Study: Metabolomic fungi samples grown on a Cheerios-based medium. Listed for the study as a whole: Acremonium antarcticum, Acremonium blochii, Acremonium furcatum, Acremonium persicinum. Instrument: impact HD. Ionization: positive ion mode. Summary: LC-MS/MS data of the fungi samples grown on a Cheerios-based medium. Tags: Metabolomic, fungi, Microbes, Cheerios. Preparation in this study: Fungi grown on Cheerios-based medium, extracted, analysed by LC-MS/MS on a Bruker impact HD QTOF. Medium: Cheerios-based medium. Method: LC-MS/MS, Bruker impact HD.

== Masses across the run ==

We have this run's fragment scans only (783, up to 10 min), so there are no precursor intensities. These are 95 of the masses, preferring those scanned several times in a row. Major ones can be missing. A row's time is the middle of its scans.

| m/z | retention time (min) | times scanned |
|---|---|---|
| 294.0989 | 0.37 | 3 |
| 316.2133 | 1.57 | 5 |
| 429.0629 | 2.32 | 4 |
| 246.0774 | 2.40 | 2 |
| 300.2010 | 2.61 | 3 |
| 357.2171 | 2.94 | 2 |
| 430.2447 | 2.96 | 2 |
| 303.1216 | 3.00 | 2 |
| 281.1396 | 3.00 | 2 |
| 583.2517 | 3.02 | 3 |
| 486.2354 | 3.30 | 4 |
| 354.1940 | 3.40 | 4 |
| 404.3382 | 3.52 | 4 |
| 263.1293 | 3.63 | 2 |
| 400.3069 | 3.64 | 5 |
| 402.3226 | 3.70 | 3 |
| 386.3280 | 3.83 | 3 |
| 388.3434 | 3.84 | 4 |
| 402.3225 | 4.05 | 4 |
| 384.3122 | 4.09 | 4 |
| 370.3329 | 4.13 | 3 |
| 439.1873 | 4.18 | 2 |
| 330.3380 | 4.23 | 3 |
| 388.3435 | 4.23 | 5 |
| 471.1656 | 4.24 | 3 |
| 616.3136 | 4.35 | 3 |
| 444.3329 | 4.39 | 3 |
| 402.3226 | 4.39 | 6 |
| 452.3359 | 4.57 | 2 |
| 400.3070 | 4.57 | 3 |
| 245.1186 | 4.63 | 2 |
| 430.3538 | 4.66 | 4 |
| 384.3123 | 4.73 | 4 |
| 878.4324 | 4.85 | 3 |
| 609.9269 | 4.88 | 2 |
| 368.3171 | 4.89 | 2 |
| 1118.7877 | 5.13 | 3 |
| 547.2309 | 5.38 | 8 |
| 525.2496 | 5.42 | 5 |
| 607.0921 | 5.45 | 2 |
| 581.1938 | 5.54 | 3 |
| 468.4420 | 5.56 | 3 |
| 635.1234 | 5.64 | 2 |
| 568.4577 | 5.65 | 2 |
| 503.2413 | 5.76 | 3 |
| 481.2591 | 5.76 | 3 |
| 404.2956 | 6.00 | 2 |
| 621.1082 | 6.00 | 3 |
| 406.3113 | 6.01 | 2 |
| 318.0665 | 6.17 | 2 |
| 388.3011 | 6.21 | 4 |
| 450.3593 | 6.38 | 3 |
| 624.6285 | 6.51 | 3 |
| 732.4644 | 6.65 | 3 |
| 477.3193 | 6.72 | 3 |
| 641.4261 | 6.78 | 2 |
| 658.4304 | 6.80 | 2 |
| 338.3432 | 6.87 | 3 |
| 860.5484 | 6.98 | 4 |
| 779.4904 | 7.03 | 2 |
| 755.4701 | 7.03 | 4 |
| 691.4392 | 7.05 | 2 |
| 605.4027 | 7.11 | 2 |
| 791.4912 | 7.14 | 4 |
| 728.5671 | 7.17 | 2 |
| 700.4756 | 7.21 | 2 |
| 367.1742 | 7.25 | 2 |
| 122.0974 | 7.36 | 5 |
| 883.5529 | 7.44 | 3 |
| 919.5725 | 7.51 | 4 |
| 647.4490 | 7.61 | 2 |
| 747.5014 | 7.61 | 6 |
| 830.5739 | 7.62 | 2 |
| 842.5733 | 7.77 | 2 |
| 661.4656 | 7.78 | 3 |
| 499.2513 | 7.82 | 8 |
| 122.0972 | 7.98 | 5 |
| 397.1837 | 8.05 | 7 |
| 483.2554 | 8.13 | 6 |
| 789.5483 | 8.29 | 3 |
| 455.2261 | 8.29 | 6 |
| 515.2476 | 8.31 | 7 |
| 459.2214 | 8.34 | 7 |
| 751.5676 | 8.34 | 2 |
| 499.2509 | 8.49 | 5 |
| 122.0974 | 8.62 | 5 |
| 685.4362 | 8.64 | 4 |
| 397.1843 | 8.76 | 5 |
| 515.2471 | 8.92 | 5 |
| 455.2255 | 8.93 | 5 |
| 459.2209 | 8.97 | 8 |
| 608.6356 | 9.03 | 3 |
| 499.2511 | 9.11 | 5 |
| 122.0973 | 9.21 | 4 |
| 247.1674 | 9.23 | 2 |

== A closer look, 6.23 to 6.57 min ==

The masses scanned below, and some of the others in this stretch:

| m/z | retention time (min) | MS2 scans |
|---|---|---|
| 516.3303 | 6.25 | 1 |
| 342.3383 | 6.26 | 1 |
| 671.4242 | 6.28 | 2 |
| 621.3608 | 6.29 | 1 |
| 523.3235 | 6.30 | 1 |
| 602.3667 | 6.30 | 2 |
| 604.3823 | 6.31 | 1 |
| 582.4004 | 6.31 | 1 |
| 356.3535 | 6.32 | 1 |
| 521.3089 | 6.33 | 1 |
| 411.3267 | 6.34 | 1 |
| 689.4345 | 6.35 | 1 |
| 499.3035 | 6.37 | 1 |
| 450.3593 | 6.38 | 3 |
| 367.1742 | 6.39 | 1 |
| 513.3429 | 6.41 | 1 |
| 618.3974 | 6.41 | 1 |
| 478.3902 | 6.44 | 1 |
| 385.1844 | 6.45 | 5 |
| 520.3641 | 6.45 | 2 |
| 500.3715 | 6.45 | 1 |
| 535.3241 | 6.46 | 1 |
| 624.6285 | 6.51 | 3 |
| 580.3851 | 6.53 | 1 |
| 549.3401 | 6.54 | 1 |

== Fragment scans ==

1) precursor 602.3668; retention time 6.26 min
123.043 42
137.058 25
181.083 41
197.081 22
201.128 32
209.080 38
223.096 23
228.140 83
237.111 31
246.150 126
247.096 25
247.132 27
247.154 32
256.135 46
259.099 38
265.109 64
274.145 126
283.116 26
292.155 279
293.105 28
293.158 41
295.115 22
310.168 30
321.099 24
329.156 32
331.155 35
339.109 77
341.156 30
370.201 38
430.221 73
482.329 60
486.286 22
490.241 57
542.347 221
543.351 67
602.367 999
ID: Best ion formula, uncertain: C32H53NNaO8+. Confidence 0.63.
Fragment ions: 137.058 = C6H10NaO2+ | 209.080 = C9H14NaO4+ | 223.096 = C10H16NaO4+ | 228.140 = C15H18NO+ | 237.111 = C11H18NaO4+ | 246.150 = C15H20NO2+ | 247.096 = C12H16NaO4+ | 247.132 = C13H20NaO3+ | 256.135 = C16H18NO2+ | 259.099 = C15H15O4+ | 265.109 = C14H17O5+ | 274.145 = C16H20NO3+ | 283.116 = C12H20NaO6+ | 293.105 = C15H17O6+ | 295.115 = C22H15O+ | 310.168 = C16H24NO5+ | 321.099 = C16H17O7+ | 329.156 = C23H21O2+ | 370.201 = C20H29NNaO4+ | 430.221 = C22H33NNaO6+ | 486.286 = C26H41NNaO6+ | 542.347 = C30H49NNaO6+ (C2H4O2 lost) | 602.367 = precursor

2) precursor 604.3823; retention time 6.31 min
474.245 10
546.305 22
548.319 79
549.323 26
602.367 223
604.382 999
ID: Mass differences fit C4H8 to 548.319. Ranked ion formulas (unconfirmed): C41H50NO3+, score 0.23. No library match.

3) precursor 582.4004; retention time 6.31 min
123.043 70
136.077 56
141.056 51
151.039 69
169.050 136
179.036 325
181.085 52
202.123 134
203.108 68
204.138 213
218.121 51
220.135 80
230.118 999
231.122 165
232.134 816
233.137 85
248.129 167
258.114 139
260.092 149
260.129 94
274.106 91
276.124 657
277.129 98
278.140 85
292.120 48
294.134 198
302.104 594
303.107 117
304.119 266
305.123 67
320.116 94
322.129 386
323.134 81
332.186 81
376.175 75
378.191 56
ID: Small ions: 141.056 C7H9O3+, 136.077 C8H10NO+. No formula scored well. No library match.

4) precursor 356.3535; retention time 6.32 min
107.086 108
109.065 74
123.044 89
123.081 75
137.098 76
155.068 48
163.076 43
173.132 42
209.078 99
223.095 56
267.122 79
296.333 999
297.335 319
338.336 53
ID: Composition C22H46NO2+; not identified further. Confidence 0.96.
Fragment ions: 107.086 = C8H11+ | 109.065 = C7H9O+ | 123.081 = C8H11O+ | 137.098 = C9H13O+ | 296.333 = C20H42N+ (C2H4O2 lost)

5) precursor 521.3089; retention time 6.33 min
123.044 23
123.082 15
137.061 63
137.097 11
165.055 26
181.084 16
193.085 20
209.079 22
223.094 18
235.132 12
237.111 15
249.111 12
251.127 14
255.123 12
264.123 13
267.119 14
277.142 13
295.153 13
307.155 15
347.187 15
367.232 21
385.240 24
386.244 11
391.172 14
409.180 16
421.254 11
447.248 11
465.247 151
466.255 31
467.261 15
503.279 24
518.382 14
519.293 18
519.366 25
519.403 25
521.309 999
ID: Mass differences fit C4H8 to 465.247. Small ions: 123.082 C8H11O+. No formula scored well. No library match.

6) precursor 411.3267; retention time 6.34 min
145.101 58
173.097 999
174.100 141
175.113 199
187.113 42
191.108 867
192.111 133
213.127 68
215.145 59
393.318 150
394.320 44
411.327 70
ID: Composition C28H43O2+; not identified further. Confidence 1.00.
Fragment ions: 173.097 = C12H13O+ | 175.113 = C12H15O+ | 187.113 = C13H15O+ | 191.108 = C12H15O2+ | 215.145 = C15H19O+ | 393.318 = C28H41O+ (H2O lost) | 411.327 = precursor

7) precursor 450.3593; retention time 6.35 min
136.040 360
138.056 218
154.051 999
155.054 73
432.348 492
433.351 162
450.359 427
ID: Composition C27H48NO4+; not identified further. Confidence 0.97.
Fragment ions: 136.040 = C7H6NO2+ | 138.056 = C7H8NO2+ | 154.051 = C7H8NO3+ | 432.348 = C27H46NO3+ (H2O lost) | 450.359 = precursor

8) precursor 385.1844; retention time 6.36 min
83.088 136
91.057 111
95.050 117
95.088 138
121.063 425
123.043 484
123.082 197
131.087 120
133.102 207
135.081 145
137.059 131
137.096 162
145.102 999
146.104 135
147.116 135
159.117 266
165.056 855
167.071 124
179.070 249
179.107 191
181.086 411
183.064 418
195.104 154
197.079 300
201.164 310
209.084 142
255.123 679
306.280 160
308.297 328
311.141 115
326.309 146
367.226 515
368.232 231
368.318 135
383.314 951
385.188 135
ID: Likely formula C19H28O8 ([M+H]+, ion C19H29O8+).

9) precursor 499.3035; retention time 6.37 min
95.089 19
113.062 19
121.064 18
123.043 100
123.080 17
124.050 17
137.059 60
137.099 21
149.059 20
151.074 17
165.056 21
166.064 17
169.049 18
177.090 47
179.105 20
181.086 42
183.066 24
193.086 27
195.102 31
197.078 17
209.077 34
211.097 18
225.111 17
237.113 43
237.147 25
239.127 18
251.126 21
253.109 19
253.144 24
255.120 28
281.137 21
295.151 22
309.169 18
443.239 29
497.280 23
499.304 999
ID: Best ion formula, uncertain: C28H44NaO6+. This ion alone may not settle the call. Confidence 0.59.
Fragment ions: 121.064 = C6H10NaO+ | 137.059 = C6H10NaO2+ | 149.059 = C7H10NaO2+ | 151.074 = C7H12NaO2+ | 165.056 = C9H9O3+ | 166.064 = C9H10O3+• | 169.049 = C6H10NaO4+ | 177.090 = C9H14NaO2+ | 179.105 = C9H16NaO2+ | 193.086 = C11H13O3+ | 195.102 = C9H16NaO3+ | 211.097 = C9H16NaO4+ | 225.111 = C10H18NaO4+ | 237.113 = C13H17O4+ | 237.147 = C12H22NaO3+ | 239.127 = C11H20NaO4+ | 253.109 = C13H17O5+ | 253.144 = C12H22NaO4+ | 255.120 = C20H15+ | 309.169 = C15H26NaO5+ | 499.304 = precursor

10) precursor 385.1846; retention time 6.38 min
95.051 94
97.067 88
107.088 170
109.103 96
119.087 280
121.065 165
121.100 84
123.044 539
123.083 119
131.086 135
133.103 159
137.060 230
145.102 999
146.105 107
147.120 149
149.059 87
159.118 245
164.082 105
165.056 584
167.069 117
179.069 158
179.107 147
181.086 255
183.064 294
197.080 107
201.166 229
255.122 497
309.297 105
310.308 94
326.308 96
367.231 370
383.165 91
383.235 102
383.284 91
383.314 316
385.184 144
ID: Likely formula C19H28O8 ([M+H]+, ion C19H29O8+).

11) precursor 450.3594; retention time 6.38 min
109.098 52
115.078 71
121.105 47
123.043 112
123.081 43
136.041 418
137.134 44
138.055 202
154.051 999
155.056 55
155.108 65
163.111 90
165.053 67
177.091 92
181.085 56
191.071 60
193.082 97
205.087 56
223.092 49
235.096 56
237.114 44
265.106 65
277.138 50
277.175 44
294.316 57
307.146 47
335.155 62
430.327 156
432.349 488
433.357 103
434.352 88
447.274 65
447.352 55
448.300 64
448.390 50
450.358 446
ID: Composition C27H48NO4+; not identified further. Confidence 0.97.
Fragment ions: 123.081 = C8H11O+ | 136.041 = C7H6NO2+ | 137.134 = C10H17+ | 138.055 = C7H8NO2+ | 154.051 = C7H8NO3+ | 155.108 = C9H15O2+ | 177.091 = C11H13O2+ | 191.071 = C11H11O3+ | 205.087 = C12H13O3+ | 237.114 = C13H17O4+ | 432.349 = C27H46NO3+ (H2O lost) | 433.357 = C27H47NO3+• | 450.358 = precursor

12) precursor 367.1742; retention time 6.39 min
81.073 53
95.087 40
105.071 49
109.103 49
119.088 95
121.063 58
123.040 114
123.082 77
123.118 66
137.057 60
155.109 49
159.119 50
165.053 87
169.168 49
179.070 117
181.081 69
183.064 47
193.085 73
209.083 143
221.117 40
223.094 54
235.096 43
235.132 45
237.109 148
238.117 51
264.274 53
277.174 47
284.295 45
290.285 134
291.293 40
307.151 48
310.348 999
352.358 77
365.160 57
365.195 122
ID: Best ion formula, uncertain: C17H28NaO7+. A better scan would help confirm this. Some main peaks are unassigned, so the spectrum may be mixed.

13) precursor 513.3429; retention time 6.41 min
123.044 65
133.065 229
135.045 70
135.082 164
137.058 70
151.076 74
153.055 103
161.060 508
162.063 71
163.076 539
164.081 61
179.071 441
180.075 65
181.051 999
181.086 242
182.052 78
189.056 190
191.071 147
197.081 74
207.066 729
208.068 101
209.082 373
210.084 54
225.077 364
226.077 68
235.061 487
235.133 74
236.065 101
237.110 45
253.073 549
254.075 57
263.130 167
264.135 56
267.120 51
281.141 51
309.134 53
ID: Likely formula C28H48O8 ([M+H]+, ion C28H49O8+). Confidence 0.85.
Fragment ions: 133.065 = C9H9O+ | 135.045 = C8H7O2+ | 135.082 = C9H11O+ | 151.076 = C9H11O2+ | 153.055 = C8H9O3+ | 161.060 = C10H9O2+ | 163.076 = C10H11O2+ | 179.071 = C10H11O3+ | 181.051 = C9H9O4+ | 181.086 = C10H13O3+ | 189.056 = C11H9O3+ | 191.071 = C11H11O3+ | 207.066 = C11H11O4+ | 209.082 = C11H13O4+ | 225.077 = C11H13O5+ | 235.061 = C12H11O5+ | 253.073 = C12H13O6+ | 263.130 = C15H19O4+ | 281.141 = C15H21O5+

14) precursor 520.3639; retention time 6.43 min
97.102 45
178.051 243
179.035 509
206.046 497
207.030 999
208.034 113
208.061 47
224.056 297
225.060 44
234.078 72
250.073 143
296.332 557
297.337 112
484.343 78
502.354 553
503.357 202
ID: Mass differences fit H2O to 502.354. Ranked ion formulas (unconfirmed): C28H51NNaO6+, score 0.31. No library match.

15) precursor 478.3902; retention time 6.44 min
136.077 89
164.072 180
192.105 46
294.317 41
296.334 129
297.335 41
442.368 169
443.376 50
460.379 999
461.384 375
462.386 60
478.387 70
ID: Best ion formula, uncertain: C29H52NO4+.

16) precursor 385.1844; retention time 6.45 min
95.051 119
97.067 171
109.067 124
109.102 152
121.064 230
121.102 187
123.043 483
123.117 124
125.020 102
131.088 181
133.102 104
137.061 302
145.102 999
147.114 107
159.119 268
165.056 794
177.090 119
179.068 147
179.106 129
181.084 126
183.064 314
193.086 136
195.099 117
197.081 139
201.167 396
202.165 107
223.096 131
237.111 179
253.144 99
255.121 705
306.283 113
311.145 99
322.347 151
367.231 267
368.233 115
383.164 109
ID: Likely formula C19H28O8 ([M+H]+, ion C19H29O8+).

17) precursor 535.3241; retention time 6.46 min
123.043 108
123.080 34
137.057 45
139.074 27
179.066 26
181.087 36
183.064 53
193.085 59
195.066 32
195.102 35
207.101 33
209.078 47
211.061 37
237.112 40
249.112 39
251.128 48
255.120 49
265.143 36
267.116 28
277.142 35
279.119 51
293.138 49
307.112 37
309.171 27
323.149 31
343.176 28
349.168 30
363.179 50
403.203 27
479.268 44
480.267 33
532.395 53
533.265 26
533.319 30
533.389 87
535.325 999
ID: Appears at about the same time as scan 13, and the two masses fit one molecule, C28H48O8, as [M+H]+ there and [M+Na]+ here. So this ion is probably C28H48NaO8+.
Fragment ions: 137.057 = C6H10NaO2+ | 139.074 = C6H12NaO2+ | 181.087 = C10H13O3+ | 183.064 = C7H12NaO4+ | 193.085 = C9H14NaO3+ | 195.066 = C10H11O4+ | 195.102 = C11H15O3+ | 207.101 = C10H16NaO3+ | 211.061 = C10H11O5+ | 237.112 = C11H18NaO4+ | 249.112 = C12H18NaO4+ | 251.128 = C12H20NaO4+ | 265.143 = C13H22NaO4+ | 293.138 = C14H22NaO5+ | 323.149 = C15H24NaO6+ | 343.176 = C15H28NaO7+ | 363.179 = C18H28NaO6+ | 535.325 = precursor

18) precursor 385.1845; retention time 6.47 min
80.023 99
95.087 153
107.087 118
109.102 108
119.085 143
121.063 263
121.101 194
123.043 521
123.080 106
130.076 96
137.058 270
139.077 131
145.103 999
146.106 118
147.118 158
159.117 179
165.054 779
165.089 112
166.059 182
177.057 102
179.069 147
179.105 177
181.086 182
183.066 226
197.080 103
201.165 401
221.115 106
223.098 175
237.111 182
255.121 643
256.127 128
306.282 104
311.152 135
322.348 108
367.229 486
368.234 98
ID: Likely formula C19H28O8 ([M+H]+, ion C19H29O8+).

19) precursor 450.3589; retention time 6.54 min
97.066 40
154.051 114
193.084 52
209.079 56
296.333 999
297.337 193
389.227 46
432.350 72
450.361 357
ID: Best ion formula, uncertain: C27H48NO4+. Confidence 0.86.
Fragment ions: 97.066 = C6H9O+ | 154.051 = C7H8NO3+ | 296.333 = C20H42N+ | 432.350 = C27H46NO3+ (H2O lost) | 450.361 = precursor

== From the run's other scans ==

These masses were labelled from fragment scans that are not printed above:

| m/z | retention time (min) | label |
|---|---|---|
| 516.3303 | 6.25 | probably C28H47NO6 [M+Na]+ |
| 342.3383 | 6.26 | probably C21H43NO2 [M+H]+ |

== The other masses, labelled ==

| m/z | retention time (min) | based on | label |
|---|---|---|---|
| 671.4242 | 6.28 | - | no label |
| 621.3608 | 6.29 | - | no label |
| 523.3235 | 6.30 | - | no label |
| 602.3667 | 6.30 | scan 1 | tentatively C32H53NNaO8+ |
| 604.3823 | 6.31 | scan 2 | no label |
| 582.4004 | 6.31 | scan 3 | no label |
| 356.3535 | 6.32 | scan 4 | C22H46NO2+ |
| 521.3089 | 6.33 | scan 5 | no label |
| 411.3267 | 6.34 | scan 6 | C28H43O2+ |
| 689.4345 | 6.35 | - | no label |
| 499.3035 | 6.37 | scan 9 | tentatively C28H44NaO6+ |
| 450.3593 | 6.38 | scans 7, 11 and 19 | C27H48NO4+ |
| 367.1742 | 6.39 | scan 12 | tentatively C17H28NaO7+ (the spectrum may be mixed) |
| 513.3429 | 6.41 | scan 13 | probably C28H48O8 [M+H]+ |
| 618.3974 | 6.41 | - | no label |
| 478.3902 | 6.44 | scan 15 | tentatively C29H52NO4+ |
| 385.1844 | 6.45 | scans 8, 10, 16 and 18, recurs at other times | probably C19H28O8 [M+H]+ (perhaps background, or a peak's tail) |
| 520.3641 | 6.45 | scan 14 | no label |
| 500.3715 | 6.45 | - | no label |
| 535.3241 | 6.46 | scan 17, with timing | probably [M+Na]+ of the molecule that gives 513.3429 (C28H48O8) |
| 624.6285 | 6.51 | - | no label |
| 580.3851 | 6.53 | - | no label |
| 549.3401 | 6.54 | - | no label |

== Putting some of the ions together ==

- At 6.41 min, 2 masses probably come from one molecule, C28H48O8: 513.3429 [M+H]+ and 535.3241 [M+Na]+.